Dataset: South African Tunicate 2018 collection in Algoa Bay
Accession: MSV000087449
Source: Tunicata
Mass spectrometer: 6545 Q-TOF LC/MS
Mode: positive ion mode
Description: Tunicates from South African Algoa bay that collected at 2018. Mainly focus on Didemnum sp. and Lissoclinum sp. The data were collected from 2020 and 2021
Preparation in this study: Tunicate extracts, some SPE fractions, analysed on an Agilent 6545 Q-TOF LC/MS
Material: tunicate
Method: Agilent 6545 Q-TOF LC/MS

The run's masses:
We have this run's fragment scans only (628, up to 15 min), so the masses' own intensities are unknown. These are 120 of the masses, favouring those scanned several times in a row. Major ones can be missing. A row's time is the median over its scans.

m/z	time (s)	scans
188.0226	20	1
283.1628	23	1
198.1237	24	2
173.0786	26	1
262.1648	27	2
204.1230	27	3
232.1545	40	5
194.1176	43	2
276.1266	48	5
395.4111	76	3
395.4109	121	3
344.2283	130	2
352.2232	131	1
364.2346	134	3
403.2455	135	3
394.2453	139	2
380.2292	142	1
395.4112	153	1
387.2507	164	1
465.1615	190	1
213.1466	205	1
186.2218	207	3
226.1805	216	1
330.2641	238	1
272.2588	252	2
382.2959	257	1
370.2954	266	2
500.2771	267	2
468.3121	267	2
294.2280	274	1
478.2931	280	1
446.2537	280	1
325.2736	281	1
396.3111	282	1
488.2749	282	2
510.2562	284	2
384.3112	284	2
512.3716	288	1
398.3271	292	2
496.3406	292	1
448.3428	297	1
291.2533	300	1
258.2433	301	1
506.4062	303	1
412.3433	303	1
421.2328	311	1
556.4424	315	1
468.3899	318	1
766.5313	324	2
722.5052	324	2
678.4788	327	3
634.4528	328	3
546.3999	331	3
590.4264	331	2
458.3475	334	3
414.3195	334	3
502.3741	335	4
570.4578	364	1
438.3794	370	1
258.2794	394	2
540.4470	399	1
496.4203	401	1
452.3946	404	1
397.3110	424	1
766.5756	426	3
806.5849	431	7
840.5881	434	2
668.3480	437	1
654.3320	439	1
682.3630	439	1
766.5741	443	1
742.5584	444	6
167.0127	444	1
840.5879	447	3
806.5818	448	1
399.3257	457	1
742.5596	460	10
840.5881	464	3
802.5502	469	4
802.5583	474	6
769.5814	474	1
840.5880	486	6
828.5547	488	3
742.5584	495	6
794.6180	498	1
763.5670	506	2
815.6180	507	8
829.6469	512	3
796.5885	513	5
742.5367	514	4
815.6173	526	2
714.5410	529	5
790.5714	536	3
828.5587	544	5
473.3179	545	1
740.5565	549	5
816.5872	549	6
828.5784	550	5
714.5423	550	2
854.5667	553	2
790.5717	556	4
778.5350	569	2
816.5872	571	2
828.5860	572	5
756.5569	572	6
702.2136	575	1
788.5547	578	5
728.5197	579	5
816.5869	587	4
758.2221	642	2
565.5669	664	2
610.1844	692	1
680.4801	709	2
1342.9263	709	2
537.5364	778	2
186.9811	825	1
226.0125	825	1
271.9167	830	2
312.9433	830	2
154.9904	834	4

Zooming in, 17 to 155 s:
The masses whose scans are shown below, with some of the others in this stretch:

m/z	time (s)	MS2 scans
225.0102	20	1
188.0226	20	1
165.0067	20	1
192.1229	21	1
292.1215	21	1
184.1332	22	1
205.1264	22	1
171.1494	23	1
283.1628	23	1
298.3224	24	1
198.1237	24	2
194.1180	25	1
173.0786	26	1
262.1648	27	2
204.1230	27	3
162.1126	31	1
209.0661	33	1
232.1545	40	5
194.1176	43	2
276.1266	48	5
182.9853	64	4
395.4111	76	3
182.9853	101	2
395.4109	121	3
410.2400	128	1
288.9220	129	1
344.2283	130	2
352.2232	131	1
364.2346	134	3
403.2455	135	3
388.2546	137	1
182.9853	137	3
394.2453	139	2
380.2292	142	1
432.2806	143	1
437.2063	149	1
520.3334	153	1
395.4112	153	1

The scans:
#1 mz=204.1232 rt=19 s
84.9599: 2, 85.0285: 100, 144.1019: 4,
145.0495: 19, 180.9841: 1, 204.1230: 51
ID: The ion is C9H18NO4+. (p = 1.00). Class: Carboxylic acids and derivatives.
Peak assignments: 85.0285: C4H5O2+; 145.0495: C6H9O4+ loss of C3H9N; 204.1230: C9H18NO4+ (precursor)

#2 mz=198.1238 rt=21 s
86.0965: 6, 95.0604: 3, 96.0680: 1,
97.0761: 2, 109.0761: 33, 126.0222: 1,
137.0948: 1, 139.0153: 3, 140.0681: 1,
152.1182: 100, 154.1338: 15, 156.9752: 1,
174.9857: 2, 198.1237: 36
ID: C9H16N3O2+; most likely C9H15N3O2 as [M+H]+. No structure assigned. (p = 0.98). Class: Carboxylic acids and derivatives.
Candidates for C9H15N3O2 [M+H]+, with the chance of each: 2-(dimethylamino)-3-(1-methylimidazol-4-yl)propanoic acid, CN(C)C(Cc1cn(C)cn1)C(=O)O 0.42; none of these 0.58
Peak assignments: 86.0965: C5H12N+; 109.0761: C6H9N2+ loss of C3H7NO2; 152.1182: C8H14N3+ loss of CH2O2; 154.1338: C8H16N3+ loss of CO2; 198.1237: C9H16N3O2+ (precursor)

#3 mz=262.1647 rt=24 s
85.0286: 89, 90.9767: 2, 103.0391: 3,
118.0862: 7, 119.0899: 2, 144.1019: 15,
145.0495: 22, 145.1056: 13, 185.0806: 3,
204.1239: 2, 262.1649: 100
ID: acylcarnitine; CAR 5:0;O; C12H23NO5; [M+H]+. The places of the oxygens and of any double bond are not determined.
Peak assignments: 85.0286: C4H5O2+; 118.0862: C5H12NO2+; 144.1019: C7H14NO2+; 145.0495: C6H9O4+; 262.1649: C12H24NO5+ (precursor)

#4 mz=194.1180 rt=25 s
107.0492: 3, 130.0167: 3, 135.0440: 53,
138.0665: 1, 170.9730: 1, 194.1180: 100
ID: The ion is C11H16NO2+. (p = 0.99).
Peak assignments: 107.0492: C7H7O+ loss of C4H9NO; 135.0440: C8H7O2+ loss of C3H9N; 194.1180: C11H16NO2+ (precursor)

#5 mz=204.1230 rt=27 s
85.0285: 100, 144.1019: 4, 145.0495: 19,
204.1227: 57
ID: The ion is C9H18NO4+. (p = 1.00). Class: Carboxylic acids and derivatives.
Peak assignments: 85.0285: C4H5O2+; 144.1019: C7H14NO2+ loss of C2H4O2; 145.0495: C6H9O4+ loss of C3H9N; 204.1227: C9H18NO4+ (precursor)

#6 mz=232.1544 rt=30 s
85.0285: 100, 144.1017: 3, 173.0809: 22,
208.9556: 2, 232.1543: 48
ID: The ion is C11H22NO4+. (p = 1.00).
Peak assignments: 85.0285: C4H5O2+; 173.0809: C8H13O4+ loss of C3H9N; 232.1543: C11H22NO4+ (precursor)

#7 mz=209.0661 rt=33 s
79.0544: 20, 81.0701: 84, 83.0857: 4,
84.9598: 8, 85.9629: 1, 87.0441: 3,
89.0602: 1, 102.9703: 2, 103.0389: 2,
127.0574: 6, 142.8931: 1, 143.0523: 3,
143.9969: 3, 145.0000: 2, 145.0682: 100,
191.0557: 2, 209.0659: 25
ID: C8H17O2S2+; most likely C8H16O2S2 as [M+H]+. No structure assigned. (p = 0.72).
Peak assignments: 79.0544: C6H7+; 81.0701: C6H9+; 83.0857: C6H11+; 127.0574: C7H11S+; 145.0682: C7H13OS+ loss of CH4OS; 209.0659: C8H17O2S2+ (precursor)

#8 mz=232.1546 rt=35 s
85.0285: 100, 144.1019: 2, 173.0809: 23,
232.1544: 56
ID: The ion is C11H22NO4+. (p = 1.00).
Peak assignments: 85.0285: C4H5O2+; 173.0809: C8H13O4+ loss of C3H9N; 232.1544: C11H22NO4+ (precursor)

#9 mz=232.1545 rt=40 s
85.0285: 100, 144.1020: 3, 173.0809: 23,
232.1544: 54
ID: The ion is C11H22NO4+. (p = 1.00).
Peak assignments: 85.0285: C4H5O2+; 173.0809: C8H13O4+ loss of C3H9N; 232.1544: C11H22NO4+ (precursor)

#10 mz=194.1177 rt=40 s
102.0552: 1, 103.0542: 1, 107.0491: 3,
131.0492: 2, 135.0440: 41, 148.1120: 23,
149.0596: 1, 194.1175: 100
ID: C11H16NO2+; most likely C11H15NO2 as [M+H]+. No structure assigned. (p = 0.83).
Candidates for C11H15NO2 [M+H]+, with the chance of each: 2-phenyl-2-(propylamino)acetic acid, CCCNC(C(=O)O)c1ccccc1 0.13; 2-phenyl-2-(trimethylazaniumyl)acetate, C[N+](C)(C)C(C(=O)[O-])c1ccccc1 0.07; none of these 0.80
Peak assignments: 107.0491: C7H7O+ loss of C4H9NO; 131.0492: C9H7O+; 135.0440: C8H7O2+ loss of C3H9N; 148.1120: C10H14N+ loss of CH2O2; 194.1175: C11H16NO2+ (precursor)

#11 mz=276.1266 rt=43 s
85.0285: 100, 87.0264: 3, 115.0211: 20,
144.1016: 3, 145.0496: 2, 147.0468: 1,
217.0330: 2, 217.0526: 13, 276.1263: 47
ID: Best ion formula, uncertain: C12H22NO4S+. (p = 0.88).
Peak assignments: 85.0285: C4H5O2+; 115.0211: C5H7OS+; 217.0526: C9H13O4S+ loss of C3H9N; 276.1263: C12H22NO4S+ (precursor)

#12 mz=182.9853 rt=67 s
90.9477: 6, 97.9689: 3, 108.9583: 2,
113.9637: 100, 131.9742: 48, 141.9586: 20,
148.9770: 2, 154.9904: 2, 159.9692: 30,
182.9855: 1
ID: Likely inorganic or metal-containing ion. (p = 0.80)

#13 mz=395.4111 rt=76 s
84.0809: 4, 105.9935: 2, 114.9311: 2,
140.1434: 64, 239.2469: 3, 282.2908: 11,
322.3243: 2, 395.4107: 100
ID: Likely HALS: 61260-55-7, CC1(C)CC(NCCCCCCNC2CC(C)(C)NC(C)(C)C2)CC(C)(C)N1 (C24H50N4, [M+H]+). (p = 0.74).
Candidates for C24H50N4 [M+H]+, with the chance of each: HALS: 61260-55-7, CC1(C)CC(NCCCCCCNC2CC(C)(C)NC(C)(C)C2)CC(C)(C)N1 0.74; CC1NC(C)(C)CC(NCCCCCCNC2CC(C)(C)NC(C)C2C)C1C 0.05; none of these 0.21
Peak assignments: 84.0809: C5H10N+ tetrahydropyridinium (piperidine type); 140.1434: C9H18N+ from *C1CC(C)(C)NC(C)(C)C1; 239.2469: C15H31N2+ from *CCCCCCNC1CC(C)(C)NC(C)(C)C1; 282.2908: C17H36N3+; 395.4107: C24H51N4+ (precursor)

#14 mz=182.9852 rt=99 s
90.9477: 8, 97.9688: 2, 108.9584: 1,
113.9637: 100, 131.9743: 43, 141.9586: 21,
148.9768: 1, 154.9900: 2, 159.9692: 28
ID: Likely inorganic or metal-containing ion. (p = 0.80)

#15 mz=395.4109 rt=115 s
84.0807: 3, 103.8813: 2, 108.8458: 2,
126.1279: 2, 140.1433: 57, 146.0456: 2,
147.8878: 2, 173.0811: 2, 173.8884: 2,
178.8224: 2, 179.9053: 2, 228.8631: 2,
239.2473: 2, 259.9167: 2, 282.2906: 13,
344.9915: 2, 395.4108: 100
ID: Likely HALS: 61260-55-7, CC1(C)CC(NCCCCCCNC2CC(C)(C)NC(C)(C)C2)CC(C)(C)N1 (C24H50N4, [M+H]+). (p = 0.72).
Candidates for C24H50N4 [M+H]+, with the chance of each: HALS: 61260-55-7, CC1(C)CC(NCCCCCCNC2CC(C)(C)NC(C)(C)C2)CC(C)(C)N1 0.72; CC1NC(C)(C)CC(NCCCCCCNC2CC(C)(C)NC(C)C2C)C1C 0.05; none of these 0.23
Peak assignments: 84.0807: C5H10N+ tetrahydropyridinium (piperidine type); 126.1279: C8H16N+; 140.1433: C9H18N+ from *C1CC(C)(C)NC(C)(C)C1; 282.2906: C17H36N3+; 395.4108: C24H51N4+ (precursor)

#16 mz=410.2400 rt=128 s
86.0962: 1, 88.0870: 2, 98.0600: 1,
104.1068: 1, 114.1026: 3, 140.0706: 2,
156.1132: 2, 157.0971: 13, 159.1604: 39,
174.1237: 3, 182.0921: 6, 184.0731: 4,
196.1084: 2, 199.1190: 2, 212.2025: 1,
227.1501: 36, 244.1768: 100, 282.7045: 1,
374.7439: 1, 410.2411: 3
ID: By mass alone: 159.1604 C7H19N4+. Candidate ion formulas, none certain: C19H32N5O5+, score 0.08. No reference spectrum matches.

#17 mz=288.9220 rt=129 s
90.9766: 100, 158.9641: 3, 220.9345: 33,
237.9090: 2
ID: Likely inorganic or metal-containing ion. (p = 0.80)

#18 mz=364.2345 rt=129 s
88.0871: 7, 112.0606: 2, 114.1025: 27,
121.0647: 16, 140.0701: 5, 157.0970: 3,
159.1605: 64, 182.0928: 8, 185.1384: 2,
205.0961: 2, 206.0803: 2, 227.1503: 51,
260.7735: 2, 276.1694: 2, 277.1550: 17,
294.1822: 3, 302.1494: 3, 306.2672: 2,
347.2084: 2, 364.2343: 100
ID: Candidate ion formulas, none certain: C18H30N5O3+, score 0.77. The first would be C18H29N5O3 as [M+H]+. If C18H30N5O3+: assigned product ions: 294.1822 C15H24N3O3+, 277.1550 C15H21N2O3+, 227.1503 C10H19N4O2+, 182.0928 C8H12N3O2+, 159.1605 C7H19N4+, 157.0970 C7H13N2O2+, 140.0701 C7H10NO2+, 121.0647 C8H9O+, 114.1025 C5H12N3+, 88.0871 C3H10N3+. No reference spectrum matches.

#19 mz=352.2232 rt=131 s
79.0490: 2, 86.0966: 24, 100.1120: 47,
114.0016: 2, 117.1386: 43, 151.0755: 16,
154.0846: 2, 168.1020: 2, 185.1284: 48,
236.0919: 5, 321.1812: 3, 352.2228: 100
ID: Best ion formula, uncertain: C18H30N3O4+. (p = 0.73).
Peak assignments: 86.0966: C5H12N+; 100.1120: C6H14N+; 117.1386: C6H17N2+; 151.0755: C9H11O2+; 185.1284: C9H17N2O2+; 236.0919: C12H14NO4+; 321.1812: C17H25N2O4+ loss of CH5N; 352.2228: C18H30N3O4+ (precursor)

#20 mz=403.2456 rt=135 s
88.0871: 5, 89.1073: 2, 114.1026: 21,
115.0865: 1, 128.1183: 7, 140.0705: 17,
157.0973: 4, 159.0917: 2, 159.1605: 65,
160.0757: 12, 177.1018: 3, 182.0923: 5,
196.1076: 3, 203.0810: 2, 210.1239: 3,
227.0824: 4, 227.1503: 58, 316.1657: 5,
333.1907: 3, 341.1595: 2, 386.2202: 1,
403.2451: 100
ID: C20H31N6O3+; most likely C20H30N6O3 as [M+H]+. No structure assigned. (p = 0.76). Class: Indoles and derivatives.
Peak assignments: 88.0871: C3H10N3+; 114.1026: C5H12N3+; 128.1183: C6H14N3+; 140.0705: C7H10NO2+; 157.0973: C7H13N2O2+; 159.1605: C7H19N4+; 160.0757: C10H10NO+; 177.1018: C10H13N2O+; 182.0923: C8H12N3O2+; 196.1076: C9H14N3O2+; 210.1239: C10H16N3O2+; 227.0824: C13H11N2O2+; 227.1503: C10H19N4O2+; 316.1657: C17H22N3O3+ loss of C3H9N3; 333.1907: C17H25N4O3+ loss of C3H6N2; 403.2451: C20H31N6O3+ (precursor)

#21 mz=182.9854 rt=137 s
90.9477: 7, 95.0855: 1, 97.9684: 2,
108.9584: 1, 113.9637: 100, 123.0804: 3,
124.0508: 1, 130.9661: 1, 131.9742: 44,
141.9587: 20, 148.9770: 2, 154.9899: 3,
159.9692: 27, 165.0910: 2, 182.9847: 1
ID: Likely inorganic or metal-containing ion. (p = 0.80)

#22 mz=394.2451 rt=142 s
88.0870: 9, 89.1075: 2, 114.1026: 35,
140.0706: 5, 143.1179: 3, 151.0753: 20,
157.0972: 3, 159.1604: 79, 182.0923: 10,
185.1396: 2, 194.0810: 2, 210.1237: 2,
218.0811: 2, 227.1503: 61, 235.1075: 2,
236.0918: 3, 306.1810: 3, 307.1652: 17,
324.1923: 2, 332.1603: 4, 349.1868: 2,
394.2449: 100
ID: C19H32N5O4+; most likely C19H31N5O4 as [M+H]+. No structure assigned. (p = 0.76).
Peak assignments: 88.0870: C3H10N3+; 114.1026: C5H12N3+; 140.0706: C7H10NO2+; 151.0753: C9H11O2+; 157.0972: C7H13N2O2+; 159.1604: C7H19N4+; 182.0923: C8H12N3O2+; 227.1503: C10H19N4O2+; 307.1652: C16H23N2O4+ loss of C3H9N3; 394.2449: C19H32N5O4+ (precursor)

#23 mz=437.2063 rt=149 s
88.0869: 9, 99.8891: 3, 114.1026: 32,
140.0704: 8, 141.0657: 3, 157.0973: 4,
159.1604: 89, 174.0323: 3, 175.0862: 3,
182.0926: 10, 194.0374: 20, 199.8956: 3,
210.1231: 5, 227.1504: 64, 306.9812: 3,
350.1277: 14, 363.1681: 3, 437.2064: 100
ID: By mass alone: 159.1604 C7H19N4+, 88.0869 C3H10N3+. Candidate ion formulas, none certain: C17H33N4O7S+, score 0.09. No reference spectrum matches.

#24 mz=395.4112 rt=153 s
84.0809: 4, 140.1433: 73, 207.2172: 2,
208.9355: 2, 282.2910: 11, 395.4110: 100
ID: Likely HALS: 61260-55-7, CC1(C)CC(NCCCCCCNC2CC(C)(C)NC(C)(C)C2)CC(C)(C)N1 (C24H50N4, [M+H]+). (p = 0.74).
Candidates for C24H50N4 [M+H]+, with the chance of each: HALS: 61260-55-7, CC1(C)CC(NCCCCCCNC2CC(C)(C)NC(C)(C)C2)CC(C)(C)N1 0.74; CC1NC(C)(C)CC(NCCCCCCNC2CC(C)(C)NC(C)C2C)C1C 0.05; none of these 0.21
Peak assignments: 84.0809: C5H10N+ tetrahydropyridinium (piperidine type); 140.1433: C9H18N+ from *C1CC(C)(C)NC(C)(C)C1; 282.2910: C17H36N3+; 395.4110: C24H51N4+ (precursor)

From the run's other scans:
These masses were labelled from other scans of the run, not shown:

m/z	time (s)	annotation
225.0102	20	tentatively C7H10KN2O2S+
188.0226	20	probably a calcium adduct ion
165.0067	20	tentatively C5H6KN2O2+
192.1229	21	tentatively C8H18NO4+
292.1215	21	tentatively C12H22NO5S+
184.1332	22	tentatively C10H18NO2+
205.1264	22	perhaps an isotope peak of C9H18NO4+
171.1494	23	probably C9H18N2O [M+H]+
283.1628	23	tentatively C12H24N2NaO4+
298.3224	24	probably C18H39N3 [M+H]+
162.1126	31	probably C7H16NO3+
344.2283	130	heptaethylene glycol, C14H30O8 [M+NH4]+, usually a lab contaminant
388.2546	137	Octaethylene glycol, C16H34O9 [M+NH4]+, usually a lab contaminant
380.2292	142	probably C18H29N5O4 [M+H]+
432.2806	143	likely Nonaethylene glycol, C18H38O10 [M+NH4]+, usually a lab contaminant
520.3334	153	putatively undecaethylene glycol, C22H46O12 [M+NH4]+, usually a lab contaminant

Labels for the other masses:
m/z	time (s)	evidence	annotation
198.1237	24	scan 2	probably C9H15N3O2 [M+H]+
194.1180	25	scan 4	C11H16NO2+
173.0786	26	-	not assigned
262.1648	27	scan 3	CAR 5:0;O, C12H23NO5 [M+H]+
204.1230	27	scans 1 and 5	C9H18NO4+
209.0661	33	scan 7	probably C8H16O2S2 [M+H]+
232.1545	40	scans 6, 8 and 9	C11H22NO4+
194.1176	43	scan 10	probably C11H15NO2 [M+H]+
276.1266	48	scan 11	tentatively C12H22NO4S+
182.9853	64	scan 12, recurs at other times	probably an inorganic or metal-containing ion (perhaps background, or a peak's tail)
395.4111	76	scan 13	likely HALS: 61260-55-7, C24H50N4 [M+H]+, usually a lab contaminant
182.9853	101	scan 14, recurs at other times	probably an inorganic or metal-containing ion (perhaps background, or a peak's tail)
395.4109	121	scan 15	likely HALS: 61260-55-7, C24H50N4 [M+H]+, usually a lab contaminant
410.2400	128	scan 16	not assigned
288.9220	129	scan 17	probably an inorganic or metal-containing ion
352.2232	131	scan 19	tentatively C18H30N3O4+
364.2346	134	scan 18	not assigned
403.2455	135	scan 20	probably C20H30N6O3 [M+H]+
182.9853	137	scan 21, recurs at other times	probably an inorganic or metal-containing ion (perhaps background, or a peak's tail)
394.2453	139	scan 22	probably C19H31N5O4 [M+H]+
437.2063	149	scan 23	not assigned
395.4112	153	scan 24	likely HALS: 61260-55-7, C24H50N4 [M+H]+, usually a lab contaminant